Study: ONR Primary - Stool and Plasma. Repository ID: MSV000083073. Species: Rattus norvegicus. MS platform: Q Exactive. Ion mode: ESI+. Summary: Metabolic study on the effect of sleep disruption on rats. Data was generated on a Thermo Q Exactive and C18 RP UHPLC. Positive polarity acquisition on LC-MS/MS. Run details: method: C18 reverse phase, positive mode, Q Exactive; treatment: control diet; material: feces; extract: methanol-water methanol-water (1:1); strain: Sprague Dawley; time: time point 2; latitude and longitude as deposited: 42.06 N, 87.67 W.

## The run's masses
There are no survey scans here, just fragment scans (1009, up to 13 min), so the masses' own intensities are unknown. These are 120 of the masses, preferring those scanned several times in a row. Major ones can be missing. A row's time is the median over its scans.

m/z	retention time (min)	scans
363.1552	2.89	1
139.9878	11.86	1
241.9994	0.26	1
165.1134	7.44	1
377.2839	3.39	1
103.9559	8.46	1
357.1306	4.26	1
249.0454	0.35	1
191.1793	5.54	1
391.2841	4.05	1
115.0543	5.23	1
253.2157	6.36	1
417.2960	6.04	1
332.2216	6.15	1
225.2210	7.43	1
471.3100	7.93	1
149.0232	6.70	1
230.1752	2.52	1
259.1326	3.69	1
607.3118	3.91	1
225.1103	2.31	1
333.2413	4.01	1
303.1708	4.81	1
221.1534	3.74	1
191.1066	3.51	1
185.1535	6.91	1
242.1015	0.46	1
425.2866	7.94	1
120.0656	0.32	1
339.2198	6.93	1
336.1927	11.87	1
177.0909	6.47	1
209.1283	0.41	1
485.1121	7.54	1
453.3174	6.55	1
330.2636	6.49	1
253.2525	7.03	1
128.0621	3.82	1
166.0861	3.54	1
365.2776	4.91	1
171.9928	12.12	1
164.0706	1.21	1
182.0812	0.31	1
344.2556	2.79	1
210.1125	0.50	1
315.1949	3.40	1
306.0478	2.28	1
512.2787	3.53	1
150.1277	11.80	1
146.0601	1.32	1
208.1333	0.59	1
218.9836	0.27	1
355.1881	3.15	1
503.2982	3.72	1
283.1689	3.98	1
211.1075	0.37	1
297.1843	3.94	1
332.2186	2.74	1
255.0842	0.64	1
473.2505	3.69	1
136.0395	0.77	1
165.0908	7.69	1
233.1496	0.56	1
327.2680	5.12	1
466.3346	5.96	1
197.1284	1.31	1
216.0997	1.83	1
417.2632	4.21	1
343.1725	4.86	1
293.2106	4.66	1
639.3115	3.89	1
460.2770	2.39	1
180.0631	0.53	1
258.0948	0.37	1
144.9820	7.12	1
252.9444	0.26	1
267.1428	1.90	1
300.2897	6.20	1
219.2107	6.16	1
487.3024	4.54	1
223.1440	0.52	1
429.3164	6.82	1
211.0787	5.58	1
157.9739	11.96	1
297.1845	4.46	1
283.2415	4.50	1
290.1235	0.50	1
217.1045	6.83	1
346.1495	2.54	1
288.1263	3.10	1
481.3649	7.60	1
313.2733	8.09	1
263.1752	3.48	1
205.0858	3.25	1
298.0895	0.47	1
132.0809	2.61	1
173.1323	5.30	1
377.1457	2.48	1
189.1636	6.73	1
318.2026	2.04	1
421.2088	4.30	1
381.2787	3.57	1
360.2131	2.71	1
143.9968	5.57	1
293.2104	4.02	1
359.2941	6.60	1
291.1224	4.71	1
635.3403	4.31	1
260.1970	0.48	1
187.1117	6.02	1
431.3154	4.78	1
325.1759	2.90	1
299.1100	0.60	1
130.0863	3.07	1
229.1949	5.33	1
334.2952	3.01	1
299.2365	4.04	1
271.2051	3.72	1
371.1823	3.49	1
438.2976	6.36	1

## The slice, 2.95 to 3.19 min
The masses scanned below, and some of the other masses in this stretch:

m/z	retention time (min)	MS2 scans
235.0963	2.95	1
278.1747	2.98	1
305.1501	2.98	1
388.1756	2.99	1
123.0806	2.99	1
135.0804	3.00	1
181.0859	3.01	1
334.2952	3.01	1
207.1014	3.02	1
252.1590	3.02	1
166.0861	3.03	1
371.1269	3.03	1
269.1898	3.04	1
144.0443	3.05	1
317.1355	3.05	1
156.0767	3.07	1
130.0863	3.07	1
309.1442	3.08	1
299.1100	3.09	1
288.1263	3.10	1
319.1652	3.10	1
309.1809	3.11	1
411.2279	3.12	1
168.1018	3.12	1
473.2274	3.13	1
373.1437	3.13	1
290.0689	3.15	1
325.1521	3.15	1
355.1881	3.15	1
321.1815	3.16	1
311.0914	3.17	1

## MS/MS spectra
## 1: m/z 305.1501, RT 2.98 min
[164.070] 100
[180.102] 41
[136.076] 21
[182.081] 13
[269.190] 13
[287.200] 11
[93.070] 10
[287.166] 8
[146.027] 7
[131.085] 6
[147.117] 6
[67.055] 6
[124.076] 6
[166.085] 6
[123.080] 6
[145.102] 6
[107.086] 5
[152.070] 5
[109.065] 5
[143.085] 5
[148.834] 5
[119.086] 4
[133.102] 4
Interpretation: Composition C16H21N2O4+; not identified further. This scan alone may not settle the call.
Annotated peaks: 67.055: C5H7+; 93.070: C7H9+; 107.086: C8H11+; 109.065: C7H9O+; 119.086: C9H11+; 123.080: C8H11O+; 124.076: C7H10NO+; 131.085: C10H11+; 133.102: C10H13+; 136.076: C8H10NO+; 143.085: C11H11+; 145.102: C11H13+; 147.117: C11H15+; 152.070: C8H10NO2+; 164.070: C9H10NO2+; 180.102: C10H14NO2+; 182.081: C9H12NO3+

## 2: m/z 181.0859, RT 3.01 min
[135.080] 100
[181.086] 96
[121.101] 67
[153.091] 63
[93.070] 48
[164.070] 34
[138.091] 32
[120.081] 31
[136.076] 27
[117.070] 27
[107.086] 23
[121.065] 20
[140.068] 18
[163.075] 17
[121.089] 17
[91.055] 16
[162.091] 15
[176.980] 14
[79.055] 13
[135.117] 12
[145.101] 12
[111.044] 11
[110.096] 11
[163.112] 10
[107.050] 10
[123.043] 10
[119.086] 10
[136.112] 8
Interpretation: Neutral losses: CO to 153.091, CH2O2 to 135.080, CH2O2 + H2O to 117.070, C2H2O3 to 107.086. Small ions: 136.076 C8H10NO+, 135.080 C9H11O+, 121.101 C9H13+, 121.065 C8H9O+, 120.081 C8H10N+, 119.086 C9H11+, 117.070 C9H9+, 111.044 C6H7O2+, 107.086 C8H11+, 107.050 C7H7O+, 93.070 C7H9+, 91.055 C7H7+, 79.055 C6H7+. Often a marker: 136.076 (tyrosine immonium), 120.081 (phenylalanine immonium), 91.055 (benzyl or tropylium); isomers are possible.

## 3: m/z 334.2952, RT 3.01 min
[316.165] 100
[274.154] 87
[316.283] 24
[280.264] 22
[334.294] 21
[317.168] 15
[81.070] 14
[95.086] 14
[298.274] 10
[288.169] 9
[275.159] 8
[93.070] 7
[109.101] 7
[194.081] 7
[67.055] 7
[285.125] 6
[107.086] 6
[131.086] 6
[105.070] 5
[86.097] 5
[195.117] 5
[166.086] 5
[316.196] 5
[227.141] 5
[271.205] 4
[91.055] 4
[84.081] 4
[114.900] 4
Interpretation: Neutral losses: 2 H2O to 298.274, 3 H2O to 280.264. Small ions: 131.086 C10H11+, 109.101 C8H13+, 107.086 C8H11+, 105.070 C8H9+, 95.086 C7H11+, 93.070 C7H9+, 86.097 C5H12N+, 81.070 C6H9+, 67.055 C5H7+.

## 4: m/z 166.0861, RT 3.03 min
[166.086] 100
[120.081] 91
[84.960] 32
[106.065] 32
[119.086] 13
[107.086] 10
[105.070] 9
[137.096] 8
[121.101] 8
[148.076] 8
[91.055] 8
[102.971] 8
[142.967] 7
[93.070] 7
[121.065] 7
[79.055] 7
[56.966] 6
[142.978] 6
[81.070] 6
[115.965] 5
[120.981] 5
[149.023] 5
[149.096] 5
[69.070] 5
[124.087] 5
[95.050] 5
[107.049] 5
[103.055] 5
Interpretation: Ion C9H12NO2+, likely [M+H]+ of C9H11NO2; structure open.
Annotated peaks: 69.070: C5H9+ (C4H3NO2 lost); 79.055: C6H7+ (C3H5NO2 lost); 81.070: C6H9+ (C3H3NO2 lost); 91.055: C7H7+ (C2H5NO2 lost); 93.070: C7H9+ (C2H3NO2 lost); 95.050: C6H7O+ (C3H5NO lost); 103.055: C8H7+ (CH5NO2 lost); 105.070: C8H9+ (CH3NO2 lost); 106.065: C7H8N+ (C2H4O2 lost); 107.049: C7H7O+ (C2H5NO lost); 107.086: C8H11+ (CHNO2 lost); 120.081: C8H10N+ (CH2O2 lost); 121.065: C8H9O+ (CH3NO lost); 148.076: C9H10NO+ (H2O lost); 166.086: C9H12NO2+ (precursor)

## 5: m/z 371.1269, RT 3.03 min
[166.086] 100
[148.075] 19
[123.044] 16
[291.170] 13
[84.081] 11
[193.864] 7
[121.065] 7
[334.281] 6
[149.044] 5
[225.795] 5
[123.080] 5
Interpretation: Neutral losses: SO3 to 291.170. Small ions: 123.044 C7H7O2+, 121.065 C8H9O+, 84.081 C5H10N+. Candidate ion formulas, none certain: C19H20ClN4O2+ 0.46; C16H23N2O6S+ 0.29.

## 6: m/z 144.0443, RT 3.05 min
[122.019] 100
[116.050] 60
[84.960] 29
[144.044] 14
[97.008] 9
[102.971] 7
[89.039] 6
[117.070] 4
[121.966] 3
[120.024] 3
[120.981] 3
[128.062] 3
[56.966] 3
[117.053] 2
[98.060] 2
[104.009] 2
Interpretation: Composition C9H6NO+; not identified further. Some main peaks are unassigned, so the spectrum may be mixed.

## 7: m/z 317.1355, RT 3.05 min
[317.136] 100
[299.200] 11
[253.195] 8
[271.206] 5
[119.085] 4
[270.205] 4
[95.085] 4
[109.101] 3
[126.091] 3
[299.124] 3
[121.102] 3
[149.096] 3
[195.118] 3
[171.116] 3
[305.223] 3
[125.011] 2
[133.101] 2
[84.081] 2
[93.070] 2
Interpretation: Small ions: 149.096 C10H13O+, 133.101 C10H13+, 121.102 C9H13+, 119.085 C9H11+, 109.101 C8H13+, 95.085 C7H11+, 93.070 C7H9+, 84.081 C5H10N+. Often a marker: 84.081 (lysine or pipecolate immonium); isomers are possible.

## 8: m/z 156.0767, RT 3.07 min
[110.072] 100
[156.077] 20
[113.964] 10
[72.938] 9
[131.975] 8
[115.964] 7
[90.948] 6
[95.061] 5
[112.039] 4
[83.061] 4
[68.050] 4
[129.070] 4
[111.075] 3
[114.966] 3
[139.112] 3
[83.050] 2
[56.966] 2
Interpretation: Tentatively histidine, NC(Cc1c[nH]cn1)C(=O)O (C6H9N3O2, [M+H]+).
Annotated peaks: 95.061: C5H7N2+ (CH3NO2 lost); 110.072: C5H8N3+ (CH2O2 lost); 112.039: C5H6NO2+ (CH4N2 lost); 156.077: C6H10N3O2+ (precursor)
Ranked candidates for C6H9N3O2 [M+H]+: histidine, NC(Cc1c[nH]cn1)C(=O)O, p=52%; not listed, p=48%

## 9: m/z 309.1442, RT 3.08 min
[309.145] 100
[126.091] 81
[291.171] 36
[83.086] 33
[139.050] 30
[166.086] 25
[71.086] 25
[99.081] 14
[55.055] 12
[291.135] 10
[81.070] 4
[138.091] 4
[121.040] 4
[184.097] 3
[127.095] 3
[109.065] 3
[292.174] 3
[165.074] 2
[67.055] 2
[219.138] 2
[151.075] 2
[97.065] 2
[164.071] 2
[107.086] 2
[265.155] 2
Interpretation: Ion C15H21N2O5+, likely [M+H]+ of C15H20N2O5; structure open. This scan alone may not settle the call.
Annotated peaks: 55.055: C4H7+; 71.086: C5H11+; 81.070: C6H9+; 83.086: C6H11+; 99.081: C6H11O+; 121.040: C6H5N2O+; 126.091: C7H12NO+; 138.091: C8H12NO+; 139.050: C6H7N2O2+; 166.086: C9H12NO2+; 291.135: C15H19N2O4+ (H2O lost); 309.145: C15H21N2O5+ (precursor)

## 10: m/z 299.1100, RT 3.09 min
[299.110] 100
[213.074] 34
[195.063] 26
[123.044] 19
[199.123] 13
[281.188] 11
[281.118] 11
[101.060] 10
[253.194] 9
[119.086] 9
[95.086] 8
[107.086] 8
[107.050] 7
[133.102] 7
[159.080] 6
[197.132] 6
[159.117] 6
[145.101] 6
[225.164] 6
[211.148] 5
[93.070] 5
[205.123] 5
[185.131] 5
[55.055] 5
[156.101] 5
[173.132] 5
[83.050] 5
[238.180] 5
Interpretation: Tentatively 3R-[3R-(3R-Hydroxybutyryloxy)-butyryloxy)buteric acid, CC(O)CC(=O)OC(C)CC(=O)OC(C)CC(=O)O (C12H20O7, [M+Na]+). This scan alone may not settle the call.
Annotated peaks: 55.055: C4H7+; 83.050: C5H7O+; 93.070: C7H9+; 95.086: C7H11+; 101.060: C5H9O2+; 107.050: C7H7O+; 107.086: C8H11+; 119.086: C9H11+; 123.044: C7H7O2+; 133.102: C10H13+; 145.101: C11H13+; 159.080: C11H11O+; 195.063: C8H12NaO4+; 213.074: C8H14NaO5+ (C4H6O2 lost); 299.110: C12H20NaO7+ (precursor)
Ranked candidates for C12H20O7 [M+Na]+: 3R-[3R-(3R-Hydroxybutyryloxy)-butyryloxy)buteric acid, CC(O)CC(=O)OC(C)CC(=O)OC(C)CC(=O)O, p=52%; 2-[3-(4-hydroxybutanoyloxy)butanoyloxy]butanoic acid, CCC(OC(=O)CC(C)OC(=O)CCCO)C(=O)O, p=3%; not listed, p=45%

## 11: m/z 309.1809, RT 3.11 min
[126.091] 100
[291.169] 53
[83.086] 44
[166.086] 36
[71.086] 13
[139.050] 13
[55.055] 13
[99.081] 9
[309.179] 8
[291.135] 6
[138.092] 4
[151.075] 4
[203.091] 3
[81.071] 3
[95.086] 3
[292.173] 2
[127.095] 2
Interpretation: Small ions: 139.050 C6H7N2O2+, 126.091 C7H12NO+, 99.081 C6H11O+, 83.086 C6H11+, 71.086 C5H11+.

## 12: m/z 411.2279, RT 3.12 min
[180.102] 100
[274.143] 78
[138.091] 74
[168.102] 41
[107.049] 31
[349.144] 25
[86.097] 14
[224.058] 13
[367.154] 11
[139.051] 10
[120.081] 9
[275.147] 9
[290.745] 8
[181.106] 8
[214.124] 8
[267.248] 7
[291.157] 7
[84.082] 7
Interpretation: Ion C24H31N2O4+, likely [M+H]+ of C24H30N2O4; structure open. This scan alone may not settle the call.
Annotated peaks: 86.097: C5H12N+; 107.049: C7H7O+; 120.081: C8H10N+; 138.091: C8H12NO+; 139.051: C6H7N2O2+; 168.102: C9H14NO2+; 180.102: C10H14NO2+; 214.124: C14H16NO+; 224.058: C13H8N2O2+•; 274.143: C16H20NO3+

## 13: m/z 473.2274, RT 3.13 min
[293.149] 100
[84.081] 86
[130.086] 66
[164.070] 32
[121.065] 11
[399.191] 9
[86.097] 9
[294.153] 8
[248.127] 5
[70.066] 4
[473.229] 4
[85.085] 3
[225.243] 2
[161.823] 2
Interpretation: Candidate ion formulas, none certain: C25H33N2O7+ 0.62. Assuming C25H33N2O7+: assigned product ions: 399.191 C22H27N2O5+, 293.149 C15H21N2O4+, 164.070 C9H10NO2+, 130.086 C6H12NO2+, 121.065 C8H9O+, 86.097 C5H12N+, 84.081 C5H10N+, 70.066 C4H8N+.

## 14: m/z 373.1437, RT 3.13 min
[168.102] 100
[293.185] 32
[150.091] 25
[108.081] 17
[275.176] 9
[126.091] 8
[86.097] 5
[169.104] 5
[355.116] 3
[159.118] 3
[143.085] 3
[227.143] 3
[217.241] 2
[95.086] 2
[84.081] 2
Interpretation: Small ions: 150.091 C9H12NO+, 126.091 C7H12NO+, 108.081 C7H10N+, 86.097 C5H12N+.

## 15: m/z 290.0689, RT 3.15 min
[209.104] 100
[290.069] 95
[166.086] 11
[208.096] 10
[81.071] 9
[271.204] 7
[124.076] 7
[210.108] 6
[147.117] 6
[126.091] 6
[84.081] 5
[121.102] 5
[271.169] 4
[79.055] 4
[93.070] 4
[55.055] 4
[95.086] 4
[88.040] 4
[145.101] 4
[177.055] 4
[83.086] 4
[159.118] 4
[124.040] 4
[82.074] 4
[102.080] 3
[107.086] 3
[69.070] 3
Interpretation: Candidate ion formulas, none certain: C11H16NO6S+ 0.75. The first would be C11H15NO6S as [M+H]+. Assuming C11H16NO6S+: peaks explained: 208.096 C11H14NO3+, 166.086 C9H12NO2+, 147.117 C11H15+, 126.091 C7H12NO+, 124.076 C7H10NO+, 121.102 C9H13+, 95.086 C7H11+, 93.070 C7H9+, 88.040 C3H6NO2+, 84.081 C5H10N+, 81.071 C6H9+, 79.055 C6H7+, 55.055 C4H7+.

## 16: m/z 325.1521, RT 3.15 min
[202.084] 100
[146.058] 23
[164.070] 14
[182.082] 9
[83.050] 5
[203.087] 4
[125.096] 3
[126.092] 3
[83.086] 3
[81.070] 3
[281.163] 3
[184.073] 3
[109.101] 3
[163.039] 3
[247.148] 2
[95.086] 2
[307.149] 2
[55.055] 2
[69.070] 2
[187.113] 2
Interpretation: Ion formula probably C17H22N2NaO3+. This scan alone may not settle the call.
Annotated peaks: 83.050: C5H7O+; 146.058: C7H9NNaO+; 164.070: C9H10NO2+; 182.082: C9H12NO3+; 202.084: C10H13NNaO2+

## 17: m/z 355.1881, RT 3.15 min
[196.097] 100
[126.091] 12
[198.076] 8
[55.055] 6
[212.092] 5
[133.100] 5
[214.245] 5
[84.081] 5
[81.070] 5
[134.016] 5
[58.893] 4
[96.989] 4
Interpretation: Ion formula probably C20H28NaO4+. Another ion of the same compound would help confirm this. Some main peaks are unassigned, so the spectrum may be mixed.

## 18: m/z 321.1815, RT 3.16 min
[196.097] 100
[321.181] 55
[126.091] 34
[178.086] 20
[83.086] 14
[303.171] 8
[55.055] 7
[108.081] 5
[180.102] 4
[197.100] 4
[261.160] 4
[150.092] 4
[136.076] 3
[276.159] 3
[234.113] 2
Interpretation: Ion formula probably C17H25N2O4+.
Annotated peaks: 55.055: C4H7+; 83.086: C6H11+; 108.081: C7H10N+; 126.091: C7H12NO+; 178.086: C10H12NO2+; 180.102: C10H14NO2+; 196.097: C10H14NO3+; 303.171: C17H23N2O3+ (H2O lost); 321.181: C17H25N2O4+ (precursor)

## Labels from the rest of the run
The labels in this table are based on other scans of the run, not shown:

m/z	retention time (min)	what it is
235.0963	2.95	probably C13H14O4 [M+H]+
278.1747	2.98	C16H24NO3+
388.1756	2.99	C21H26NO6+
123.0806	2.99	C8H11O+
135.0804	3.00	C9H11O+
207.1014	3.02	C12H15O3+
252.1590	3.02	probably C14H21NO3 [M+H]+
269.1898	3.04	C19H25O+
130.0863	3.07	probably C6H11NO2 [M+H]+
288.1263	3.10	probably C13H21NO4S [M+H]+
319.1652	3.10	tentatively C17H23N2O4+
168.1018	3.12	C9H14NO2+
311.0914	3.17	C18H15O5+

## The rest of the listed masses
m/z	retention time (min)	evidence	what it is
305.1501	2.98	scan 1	probably C16H21N2O4+
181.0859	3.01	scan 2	unknown
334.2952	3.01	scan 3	unknown
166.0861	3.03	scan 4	probably C9H11NO2 [M+H]+
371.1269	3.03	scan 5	unknown
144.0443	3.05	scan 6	probably C9H6NO+ (the spectrum may be mixed)
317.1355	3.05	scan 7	unknown
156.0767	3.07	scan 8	tentatively histidine, C6H9N3O2 [M+H]+
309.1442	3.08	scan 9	probably C15H20N2O5 [M+H]+
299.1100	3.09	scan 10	tentatively 3R-[3R-(3R-Hydroxybutyryloxy)-butyryloxy)buteric acid, C12H20O7 [M+Na]+
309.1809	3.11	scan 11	unknown
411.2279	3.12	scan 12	probably C24H30N2O4 [M+H]+
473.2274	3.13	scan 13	unknown
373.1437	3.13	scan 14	unknown
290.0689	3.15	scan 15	unknown
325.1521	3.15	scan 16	tentatively C17H22N2NaO3+
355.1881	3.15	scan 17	tentatively C20H28NaO4+ (the spectrum may be mixed)
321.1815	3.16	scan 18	tentatively C17H25N2O4+